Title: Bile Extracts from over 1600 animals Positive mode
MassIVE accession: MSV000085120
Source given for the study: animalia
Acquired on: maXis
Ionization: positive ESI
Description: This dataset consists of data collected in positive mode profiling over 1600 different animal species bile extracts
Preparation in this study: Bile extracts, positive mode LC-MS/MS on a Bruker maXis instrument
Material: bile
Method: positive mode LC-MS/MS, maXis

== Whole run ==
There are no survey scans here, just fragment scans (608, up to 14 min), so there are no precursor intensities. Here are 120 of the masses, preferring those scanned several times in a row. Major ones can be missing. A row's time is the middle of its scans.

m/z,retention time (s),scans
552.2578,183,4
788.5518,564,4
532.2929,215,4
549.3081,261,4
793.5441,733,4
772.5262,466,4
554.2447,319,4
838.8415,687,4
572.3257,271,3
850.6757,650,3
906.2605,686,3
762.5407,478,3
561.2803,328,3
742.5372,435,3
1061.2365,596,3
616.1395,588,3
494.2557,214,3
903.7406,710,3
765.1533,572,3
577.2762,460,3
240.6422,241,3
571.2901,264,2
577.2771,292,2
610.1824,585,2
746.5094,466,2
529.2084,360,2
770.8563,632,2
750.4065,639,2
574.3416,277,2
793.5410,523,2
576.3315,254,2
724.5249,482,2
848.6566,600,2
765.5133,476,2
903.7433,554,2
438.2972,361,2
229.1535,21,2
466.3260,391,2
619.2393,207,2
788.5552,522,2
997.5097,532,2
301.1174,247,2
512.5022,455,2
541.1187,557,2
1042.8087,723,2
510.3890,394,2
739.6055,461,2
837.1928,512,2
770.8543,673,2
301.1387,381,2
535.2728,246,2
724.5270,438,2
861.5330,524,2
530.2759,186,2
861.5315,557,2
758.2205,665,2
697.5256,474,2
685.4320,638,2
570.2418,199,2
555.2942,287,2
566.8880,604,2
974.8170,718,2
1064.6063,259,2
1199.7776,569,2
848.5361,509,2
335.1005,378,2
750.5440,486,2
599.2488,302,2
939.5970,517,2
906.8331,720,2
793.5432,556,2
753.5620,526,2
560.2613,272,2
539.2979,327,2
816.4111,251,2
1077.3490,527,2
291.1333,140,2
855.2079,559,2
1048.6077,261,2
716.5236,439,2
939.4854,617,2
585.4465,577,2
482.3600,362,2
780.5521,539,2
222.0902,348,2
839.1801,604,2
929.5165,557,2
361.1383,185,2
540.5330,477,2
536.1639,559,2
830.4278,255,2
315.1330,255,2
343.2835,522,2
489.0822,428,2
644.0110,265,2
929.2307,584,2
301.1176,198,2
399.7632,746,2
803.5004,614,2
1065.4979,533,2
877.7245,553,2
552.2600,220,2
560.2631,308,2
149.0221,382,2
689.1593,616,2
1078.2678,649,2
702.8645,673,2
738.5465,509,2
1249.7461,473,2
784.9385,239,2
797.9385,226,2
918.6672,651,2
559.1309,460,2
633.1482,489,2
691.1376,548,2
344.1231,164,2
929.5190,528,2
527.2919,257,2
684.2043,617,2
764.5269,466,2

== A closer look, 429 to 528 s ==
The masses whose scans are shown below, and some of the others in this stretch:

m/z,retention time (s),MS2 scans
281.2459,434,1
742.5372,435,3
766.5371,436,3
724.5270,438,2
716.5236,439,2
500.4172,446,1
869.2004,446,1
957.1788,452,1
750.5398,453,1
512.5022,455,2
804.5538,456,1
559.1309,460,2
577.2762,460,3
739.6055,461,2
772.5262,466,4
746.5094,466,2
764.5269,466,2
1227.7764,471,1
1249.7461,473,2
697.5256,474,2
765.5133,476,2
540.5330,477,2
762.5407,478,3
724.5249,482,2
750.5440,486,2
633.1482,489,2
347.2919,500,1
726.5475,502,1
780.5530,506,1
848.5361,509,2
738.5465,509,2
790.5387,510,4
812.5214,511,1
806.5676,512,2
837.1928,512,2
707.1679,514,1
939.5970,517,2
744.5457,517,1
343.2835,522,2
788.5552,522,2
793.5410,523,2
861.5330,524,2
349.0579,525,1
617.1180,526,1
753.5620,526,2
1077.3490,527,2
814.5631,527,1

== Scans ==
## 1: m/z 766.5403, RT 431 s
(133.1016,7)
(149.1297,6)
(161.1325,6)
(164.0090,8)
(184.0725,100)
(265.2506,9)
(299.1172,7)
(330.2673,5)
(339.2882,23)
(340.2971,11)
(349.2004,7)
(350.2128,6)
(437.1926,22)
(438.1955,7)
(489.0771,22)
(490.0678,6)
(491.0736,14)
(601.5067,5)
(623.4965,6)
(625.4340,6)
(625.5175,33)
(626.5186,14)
Best ion formula, uncertain: C43H77NO8P+. Confidence 0.68. Likely class: Glycerophospholipids.
Assigned peaks:
  625.5175: C41H69O4+ (C2H8NO4P lost)
  437.1926: C22H32NO6P+•
  349.2004: C20H29O5+
  340.2971: C24H38N+
  339.2882: C21H39O3+
  265.2506: C18H33O+
  184.0725: C5H15NO4P+
  164.0090: C4H7NO4P+
  161.1325: C12H17+

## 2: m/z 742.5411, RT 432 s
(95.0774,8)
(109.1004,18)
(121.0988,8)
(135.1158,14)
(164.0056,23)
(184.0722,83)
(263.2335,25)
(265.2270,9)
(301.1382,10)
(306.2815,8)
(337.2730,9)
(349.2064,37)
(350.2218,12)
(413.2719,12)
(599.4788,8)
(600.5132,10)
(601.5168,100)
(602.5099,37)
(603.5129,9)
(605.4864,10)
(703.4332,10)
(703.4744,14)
Best ion formula, uncertain: C41H77NO8P+. Confidence 0.86. Likely class: Glycerophospholipids. This scan alone may not settle the call.
Assigned peaks:
  605.4864: C34H70O6P+ (C7H7NO2 lost)
  602.5099: C38H68NO4+ (C3H9O4P lost)
  601.5168: C39H69O4+ (C2H8NO4P lost)
  599.4788: C35H68O5P+ (C6H9NO3 lost)
  337.2730: C21H37O3+
  301.1382: C11H26O7P+
  184.0722: C5H15NO4P+
  135.1158: C10H15+
  109.1004: C8H13+

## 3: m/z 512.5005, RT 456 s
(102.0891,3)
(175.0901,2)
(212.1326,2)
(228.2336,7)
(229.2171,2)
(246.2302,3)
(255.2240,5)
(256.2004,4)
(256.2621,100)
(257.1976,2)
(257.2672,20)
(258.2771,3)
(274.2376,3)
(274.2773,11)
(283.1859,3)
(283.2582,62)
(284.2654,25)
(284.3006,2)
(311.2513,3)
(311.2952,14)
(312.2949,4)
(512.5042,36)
Ion formula C32H66NO3+; adduct and structure open. This scan alone may not settle the call.

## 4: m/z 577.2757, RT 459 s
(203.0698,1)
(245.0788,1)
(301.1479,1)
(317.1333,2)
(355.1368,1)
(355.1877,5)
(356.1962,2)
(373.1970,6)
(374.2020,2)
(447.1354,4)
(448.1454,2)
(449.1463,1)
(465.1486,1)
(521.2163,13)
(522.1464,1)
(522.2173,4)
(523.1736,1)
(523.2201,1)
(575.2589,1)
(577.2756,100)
Ion C32H42NaO8+, likely [M+Na]+ of C32H42O8; structure open.

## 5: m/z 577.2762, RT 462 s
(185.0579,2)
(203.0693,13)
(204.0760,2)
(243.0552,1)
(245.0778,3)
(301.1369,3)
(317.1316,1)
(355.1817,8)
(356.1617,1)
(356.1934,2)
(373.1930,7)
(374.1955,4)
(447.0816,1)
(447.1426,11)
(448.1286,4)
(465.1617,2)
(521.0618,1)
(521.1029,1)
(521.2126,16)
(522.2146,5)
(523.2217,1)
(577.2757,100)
Ion C32H42NaO8+, likely [M+Na]+ of C32H42O8; structure open. This scan alone may not settle the call. Confidence 0.86.
Assigned peaks:
  577.2757: precursor
  521.2126: C28H34NaO8+ (C4H8 lost)
  373.1930: C29H25+
  356.1934: C20H29NaO4+•
  317.1316: C25H17+
  245.0778: C12H14NaO4+
  203.0693: C12H11O3+
  185.0579: C12H9O2+

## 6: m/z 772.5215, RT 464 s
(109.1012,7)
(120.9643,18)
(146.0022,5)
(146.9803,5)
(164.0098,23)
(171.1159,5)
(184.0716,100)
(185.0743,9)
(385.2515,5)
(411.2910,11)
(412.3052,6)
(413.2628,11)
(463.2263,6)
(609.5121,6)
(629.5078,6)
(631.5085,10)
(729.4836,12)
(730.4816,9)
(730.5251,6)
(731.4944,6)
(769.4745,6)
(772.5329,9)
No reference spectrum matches. No formula scored well. Small ions: 171.1159 C13H15+, 109.1012 C8H13+.

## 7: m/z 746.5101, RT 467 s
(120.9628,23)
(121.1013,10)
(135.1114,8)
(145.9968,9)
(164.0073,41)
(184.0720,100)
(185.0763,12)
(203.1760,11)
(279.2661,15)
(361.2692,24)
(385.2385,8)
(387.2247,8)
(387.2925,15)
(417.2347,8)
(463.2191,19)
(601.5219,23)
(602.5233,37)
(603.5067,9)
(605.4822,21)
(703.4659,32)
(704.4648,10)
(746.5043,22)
Best ion formula, uncertain: C41H74NNaO7P+. Confidence 0.59.
Assigned peaks:
  746.5043: precursor
  703.4659: C39H69NaO7P+ (C2H5N lost)
  463.2191: C23H37NaO6P+
  417.2347: C19H39NaO6P+
  387.2925: C28H37N+•
  387.2247: C18H37NaO5P+
  361.2692: C21H38NaO3+
  164.0073: C2H8NNaO4P+
  145.9968: C2H6NNaO3P+
  121.1013: C9H13+

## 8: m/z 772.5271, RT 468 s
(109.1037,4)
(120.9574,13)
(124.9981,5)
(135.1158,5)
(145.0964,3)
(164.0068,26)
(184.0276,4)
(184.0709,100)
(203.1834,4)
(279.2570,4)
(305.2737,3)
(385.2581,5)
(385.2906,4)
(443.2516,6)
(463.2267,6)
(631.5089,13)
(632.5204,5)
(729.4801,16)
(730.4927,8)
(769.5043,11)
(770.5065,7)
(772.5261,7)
Best ion formula, uncertain: C45H75NO7P+. Confidence 0.56.
Assigned peaks:
  772.5261: precursor
  729.4801: C43H70O7P+ (C2H5N lost)
  631.5089: C43H67O3+ (C2H8NO4P lost)
  443.2516: C23H40O6P+
  135.1158: C10H15+
  124.9981: C2H6O4P+

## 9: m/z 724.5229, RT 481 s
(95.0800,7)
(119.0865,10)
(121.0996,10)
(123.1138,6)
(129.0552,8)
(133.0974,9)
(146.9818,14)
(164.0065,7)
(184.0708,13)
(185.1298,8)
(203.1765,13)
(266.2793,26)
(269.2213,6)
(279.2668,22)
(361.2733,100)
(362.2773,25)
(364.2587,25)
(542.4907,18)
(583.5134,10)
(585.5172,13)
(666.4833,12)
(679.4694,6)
Ion formula C41H75NO7P+; adduct and structure open. This scan alone may not settle the call. Confidence 0.97.
Assigned peaks:
  679.4694: C39H68O7P+ (C2H7N lost)
  666.4833: C38H69NO6P+ (C3H6O lost)
  542.4907: C36H64NO2+ (C5H11O5P lost)
  364.2587: C18H39NO4P+
  361.2733: C23H37O3+
  279.2668: C19H35O+
  121.0996: C9H13+

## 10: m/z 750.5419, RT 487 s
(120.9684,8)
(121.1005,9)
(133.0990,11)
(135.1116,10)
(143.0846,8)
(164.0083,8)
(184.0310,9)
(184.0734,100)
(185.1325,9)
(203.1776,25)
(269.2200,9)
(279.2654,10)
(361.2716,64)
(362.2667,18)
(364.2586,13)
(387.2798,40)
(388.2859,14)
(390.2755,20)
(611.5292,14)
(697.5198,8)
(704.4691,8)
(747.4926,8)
Best ion formula, uncertain: C43H77NO7P+. Confidence 0.87. Likely class: Glycerophospholipids.
Assigned peaks:
  364.2586: C18H39NO4P+
  362.2667: C22H36NO3+
  361.2716: C23H37O3+
  279.2654: C19H35O+
  203.1776: C15H23+
  185.1325: C14H17+
  184.0734: C5H15NO4P+
  143.0846: C11H11+
  121.1005: C9H13+
  120.9684: C2H2O4P+

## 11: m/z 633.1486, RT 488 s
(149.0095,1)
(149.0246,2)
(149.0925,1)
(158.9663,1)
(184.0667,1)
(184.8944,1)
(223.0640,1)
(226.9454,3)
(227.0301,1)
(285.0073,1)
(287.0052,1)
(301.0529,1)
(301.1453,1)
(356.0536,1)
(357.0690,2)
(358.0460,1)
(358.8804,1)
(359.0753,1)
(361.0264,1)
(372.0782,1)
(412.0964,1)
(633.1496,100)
Reads as siloxane background ion. This scan alone may not settle the call. Confidence 0.93.

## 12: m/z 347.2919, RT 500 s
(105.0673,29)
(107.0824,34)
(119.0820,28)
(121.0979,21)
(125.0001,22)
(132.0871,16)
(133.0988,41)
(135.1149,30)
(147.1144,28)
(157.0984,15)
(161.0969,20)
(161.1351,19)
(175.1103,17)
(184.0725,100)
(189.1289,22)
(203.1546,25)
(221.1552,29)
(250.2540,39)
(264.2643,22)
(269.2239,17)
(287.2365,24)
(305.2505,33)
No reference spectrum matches. No formula scored well.

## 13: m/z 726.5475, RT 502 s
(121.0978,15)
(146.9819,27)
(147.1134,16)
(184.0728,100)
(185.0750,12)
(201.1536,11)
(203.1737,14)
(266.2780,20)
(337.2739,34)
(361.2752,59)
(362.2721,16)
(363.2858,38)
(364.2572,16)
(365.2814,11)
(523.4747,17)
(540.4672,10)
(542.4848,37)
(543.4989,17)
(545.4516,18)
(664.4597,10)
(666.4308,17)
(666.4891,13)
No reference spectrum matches. No formula scored well.

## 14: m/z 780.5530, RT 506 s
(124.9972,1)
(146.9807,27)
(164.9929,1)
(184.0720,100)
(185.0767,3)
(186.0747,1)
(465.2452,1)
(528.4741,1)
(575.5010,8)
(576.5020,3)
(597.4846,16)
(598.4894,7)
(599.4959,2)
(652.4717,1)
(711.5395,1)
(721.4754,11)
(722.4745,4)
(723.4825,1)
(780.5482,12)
Best ion formula, uncertain: C42H80NNaO8P+. Confidence 0.62. Likely class: Glycerophospholipids.
Assigned peaks:
  780.5482: precursor
  721.4754: C39H71NaO8P+ (C3H9N lost)
  146.9807: C2H5NaO4P+

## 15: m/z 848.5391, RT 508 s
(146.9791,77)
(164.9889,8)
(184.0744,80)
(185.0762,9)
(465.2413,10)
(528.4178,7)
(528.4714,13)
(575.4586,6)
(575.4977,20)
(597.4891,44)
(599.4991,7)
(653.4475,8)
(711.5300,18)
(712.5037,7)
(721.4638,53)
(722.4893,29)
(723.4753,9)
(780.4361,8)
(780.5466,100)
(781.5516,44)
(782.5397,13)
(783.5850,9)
Best ion formula, uncertain: C45H80NNaO10P+. This ion alone may not settle the call. Confidence 0.52.
Assigned peaks:
  146.9791: C3HNO6+•

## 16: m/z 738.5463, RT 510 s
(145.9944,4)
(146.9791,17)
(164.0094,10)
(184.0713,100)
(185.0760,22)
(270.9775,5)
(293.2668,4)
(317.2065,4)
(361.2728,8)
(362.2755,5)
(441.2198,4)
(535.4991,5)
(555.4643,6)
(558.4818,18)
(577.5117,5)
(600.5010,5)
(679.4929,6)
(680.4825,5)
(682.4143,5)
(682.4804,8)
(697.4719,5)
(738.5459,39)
Ion C42H77NO7P+, likely [M+H]+ of C42H76NO7P; structure open. Confidence 0.84. Likely class: Glycerophospholipids. This scan alone may not settle the call.
Assigned peaks:
  738.5459: precursor
  682.4804: C38H69NO7P+ (C4H8 lost)
  361.2728: C23H37O3+
  184.0713: C5H15NO4P+
  164.0094: C4H7NO4P+

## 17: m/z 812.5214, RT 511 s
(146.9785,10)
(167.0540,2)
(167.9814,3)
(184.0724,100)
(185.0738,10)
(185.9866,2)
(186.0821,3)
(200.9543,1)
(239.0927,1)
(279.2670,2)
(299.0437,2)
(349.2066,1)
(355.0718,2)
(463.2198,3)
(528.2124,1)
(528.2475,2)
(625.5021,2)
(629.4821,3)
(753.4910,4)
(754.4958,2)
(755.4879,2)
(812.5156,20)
Best ion formula, uncertain: C45H76NNaO8P+. This ion alone may not settle the call. Confidence 0.55.

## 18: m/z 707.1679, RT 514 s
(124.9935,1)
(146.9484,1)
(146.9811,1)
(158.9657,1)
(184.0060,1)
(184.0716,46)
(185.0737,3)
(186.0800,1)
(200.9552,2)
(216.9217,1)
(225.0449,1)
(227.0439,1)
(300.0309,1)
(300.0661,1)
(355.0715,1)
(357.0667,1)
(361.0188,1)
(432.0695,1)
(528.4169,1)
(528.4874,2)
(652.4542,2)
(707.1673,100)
Reads as siloxane background ion. This scan alone may not settle the call. Confidence 0.93.

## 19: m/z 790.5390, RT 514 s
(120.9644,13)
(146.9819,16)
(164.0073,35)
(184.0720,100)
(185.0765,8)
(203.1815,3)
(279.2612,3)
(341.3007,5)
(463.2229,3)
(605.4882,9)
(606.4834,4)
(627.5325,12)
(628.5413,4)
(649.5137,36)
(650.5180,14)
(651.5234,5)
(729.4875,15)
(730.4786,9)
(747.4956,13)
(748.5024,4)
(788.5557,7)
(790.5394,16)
Best ion formula, uncertain: C45H77NO8P+. This scan alone may not settle the call. Confidence 0.72.
Assigned peaks:
  790.5394: precursor
  747.4956: C43H72O8P+ (C2H5N lost)
  730.4786: C42H69NO7P+ (C3H8O lost)
  627.5325: C41H71O4+ (C4H6NO4P lost)
  184.0720: C5H15NO4P+

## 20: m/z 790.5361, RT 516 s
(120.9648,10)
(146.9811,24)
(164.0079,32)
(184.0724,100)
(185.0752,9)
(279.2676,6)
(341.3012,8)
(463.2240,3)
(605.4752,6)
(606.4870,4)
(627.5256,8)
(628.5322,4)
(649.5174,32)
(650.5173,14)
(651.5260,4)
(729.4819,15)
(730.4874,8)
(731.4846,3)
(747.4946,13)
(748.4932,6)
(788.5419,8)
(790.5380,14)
Best ion formula, uncertain: C43H78NNaO8P+. Confidence 0.87. Likely class: Glycerophospholipids. This scan alone may not settle the call.
Assigned peaks:
  790.5380: precursor
  747.4946: C41H73NaO8P+ (C2H5N lost)
  729.4819: C41H71NaO7P+ (C2H7NO lost)
  650.5173: C37H74NNaO4P+ (C6H4O4 lost)
  341.3012: C21H41O3+
  279.2676: C19H35O+
  164.0079: C2H8NNaO4P+
  146.9811: C2H5NaO4P+

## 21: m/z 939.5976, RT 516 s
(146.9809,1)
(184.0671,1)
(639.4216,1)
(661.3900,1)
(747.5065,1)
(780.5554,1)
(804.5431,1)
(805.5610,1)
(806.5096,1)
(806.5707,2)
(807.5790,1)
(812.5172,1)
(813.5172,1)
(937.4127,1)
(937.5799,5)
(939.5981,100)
Best ion formula, uncertain: C51H88O13P+. This scan alone may not settle the call.

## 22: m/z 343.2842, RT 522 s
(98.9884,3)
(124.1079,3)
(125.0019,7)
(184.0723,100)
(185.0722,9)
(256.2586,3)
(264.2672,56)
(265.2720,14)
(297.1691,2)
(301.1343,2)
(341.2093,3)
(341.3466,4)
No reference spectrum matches. Tentative formulas, best first: C21H35N4+ 0.12.

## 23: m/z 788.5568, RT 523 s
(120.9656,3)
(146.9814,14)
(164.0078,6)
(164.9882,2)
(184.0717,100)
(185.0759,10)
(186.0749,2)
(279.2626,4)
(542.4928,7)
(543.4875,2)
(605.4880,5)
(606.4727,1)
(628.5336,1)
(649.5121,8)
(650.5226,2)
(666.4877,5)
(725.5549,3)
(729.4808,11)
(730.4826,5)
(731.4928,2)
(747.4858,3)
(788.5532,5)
Best ion formula, uncertain: C44H80NNaO7P+. Confidence 0.58.
Assigned peaks:
  788.5532: precursor
  729.4808: C41H71NaO7P+ (C3H9N lost)
  279.2626: C17H36NaO+
  164.0078: C2H8NNaO4P+
  146.9814: C2H5NaO4P+

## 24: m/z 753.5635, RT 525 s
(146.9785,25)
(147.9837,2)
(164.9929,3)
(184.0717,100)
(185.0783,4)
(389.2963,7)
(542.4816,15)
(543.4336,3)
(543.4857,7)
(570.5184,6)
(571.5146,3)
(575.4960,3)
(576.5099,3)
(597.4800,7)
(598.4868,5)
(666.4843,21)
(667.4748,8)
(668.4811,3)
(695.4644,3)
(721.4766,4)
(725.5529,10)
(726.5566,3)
Best ion formula, uncertain: C43H79NO7P+. What was isolated is the M+1 isotope of that ion. Confidence 0.56.

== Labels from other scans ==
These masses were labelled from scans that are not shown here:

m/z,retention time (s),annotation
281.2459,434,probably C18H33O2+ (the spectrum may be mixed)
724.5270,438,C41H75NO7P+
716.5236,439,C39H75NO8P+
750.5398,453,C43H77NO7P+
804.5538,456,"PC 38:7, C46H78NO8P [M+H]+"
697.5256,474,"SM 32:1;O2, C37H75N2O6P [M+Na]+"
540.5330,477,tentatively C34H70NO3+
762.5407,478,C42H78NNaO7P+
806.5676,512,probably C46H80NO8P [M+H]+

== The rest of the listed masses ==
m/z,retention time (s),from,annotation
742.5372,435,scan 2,tentatively C41H77NO8P+
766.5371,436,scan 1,tentatively C43H77NO8P+
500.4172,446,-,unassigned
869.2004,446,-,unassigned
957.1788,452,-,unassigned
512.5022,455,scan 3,probably C32H66NO3+
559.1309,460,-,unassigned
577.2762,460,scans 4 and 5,probably C32H42O8 [M+Na]+
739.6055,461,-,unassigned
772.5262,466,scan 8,tentatively C45H75NO7P+
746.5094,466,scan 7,tentatively C41H74NNaO7P+
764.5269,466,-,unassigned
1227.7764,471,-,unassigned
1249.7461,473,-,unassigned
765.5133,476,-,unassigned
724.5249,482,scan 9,probably C41H75NO7P+
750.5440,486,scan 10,tentatively C43H77NO7P+
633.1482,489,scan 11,probably a siloxane background ion
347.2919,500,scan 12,unassigned
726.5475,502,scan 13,unassigned
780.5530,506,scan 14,tentatively C42H80NNaO8P+
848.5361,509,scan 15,tentatively C45H80NNaO10P+
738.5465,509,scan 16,probably C42H76NO7P [M+H]+
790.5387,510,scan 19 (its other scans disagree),tentatively C45H77NO8P+
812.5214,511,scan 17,tentatively C45H76NNaO8P+
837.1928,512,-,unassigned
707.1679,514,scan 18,probably a siloxane background ion
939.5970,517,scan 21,tentatively C51H88O13P+
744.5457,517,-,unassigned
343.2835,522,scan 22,unassigned
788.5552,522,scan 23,tentatively C44H80NNaO7P+
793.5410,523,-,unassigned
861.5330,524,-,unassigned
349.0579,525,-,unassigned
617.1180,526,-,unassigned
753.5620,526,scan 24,perhaps an isotope peak of C43H79NO7P+
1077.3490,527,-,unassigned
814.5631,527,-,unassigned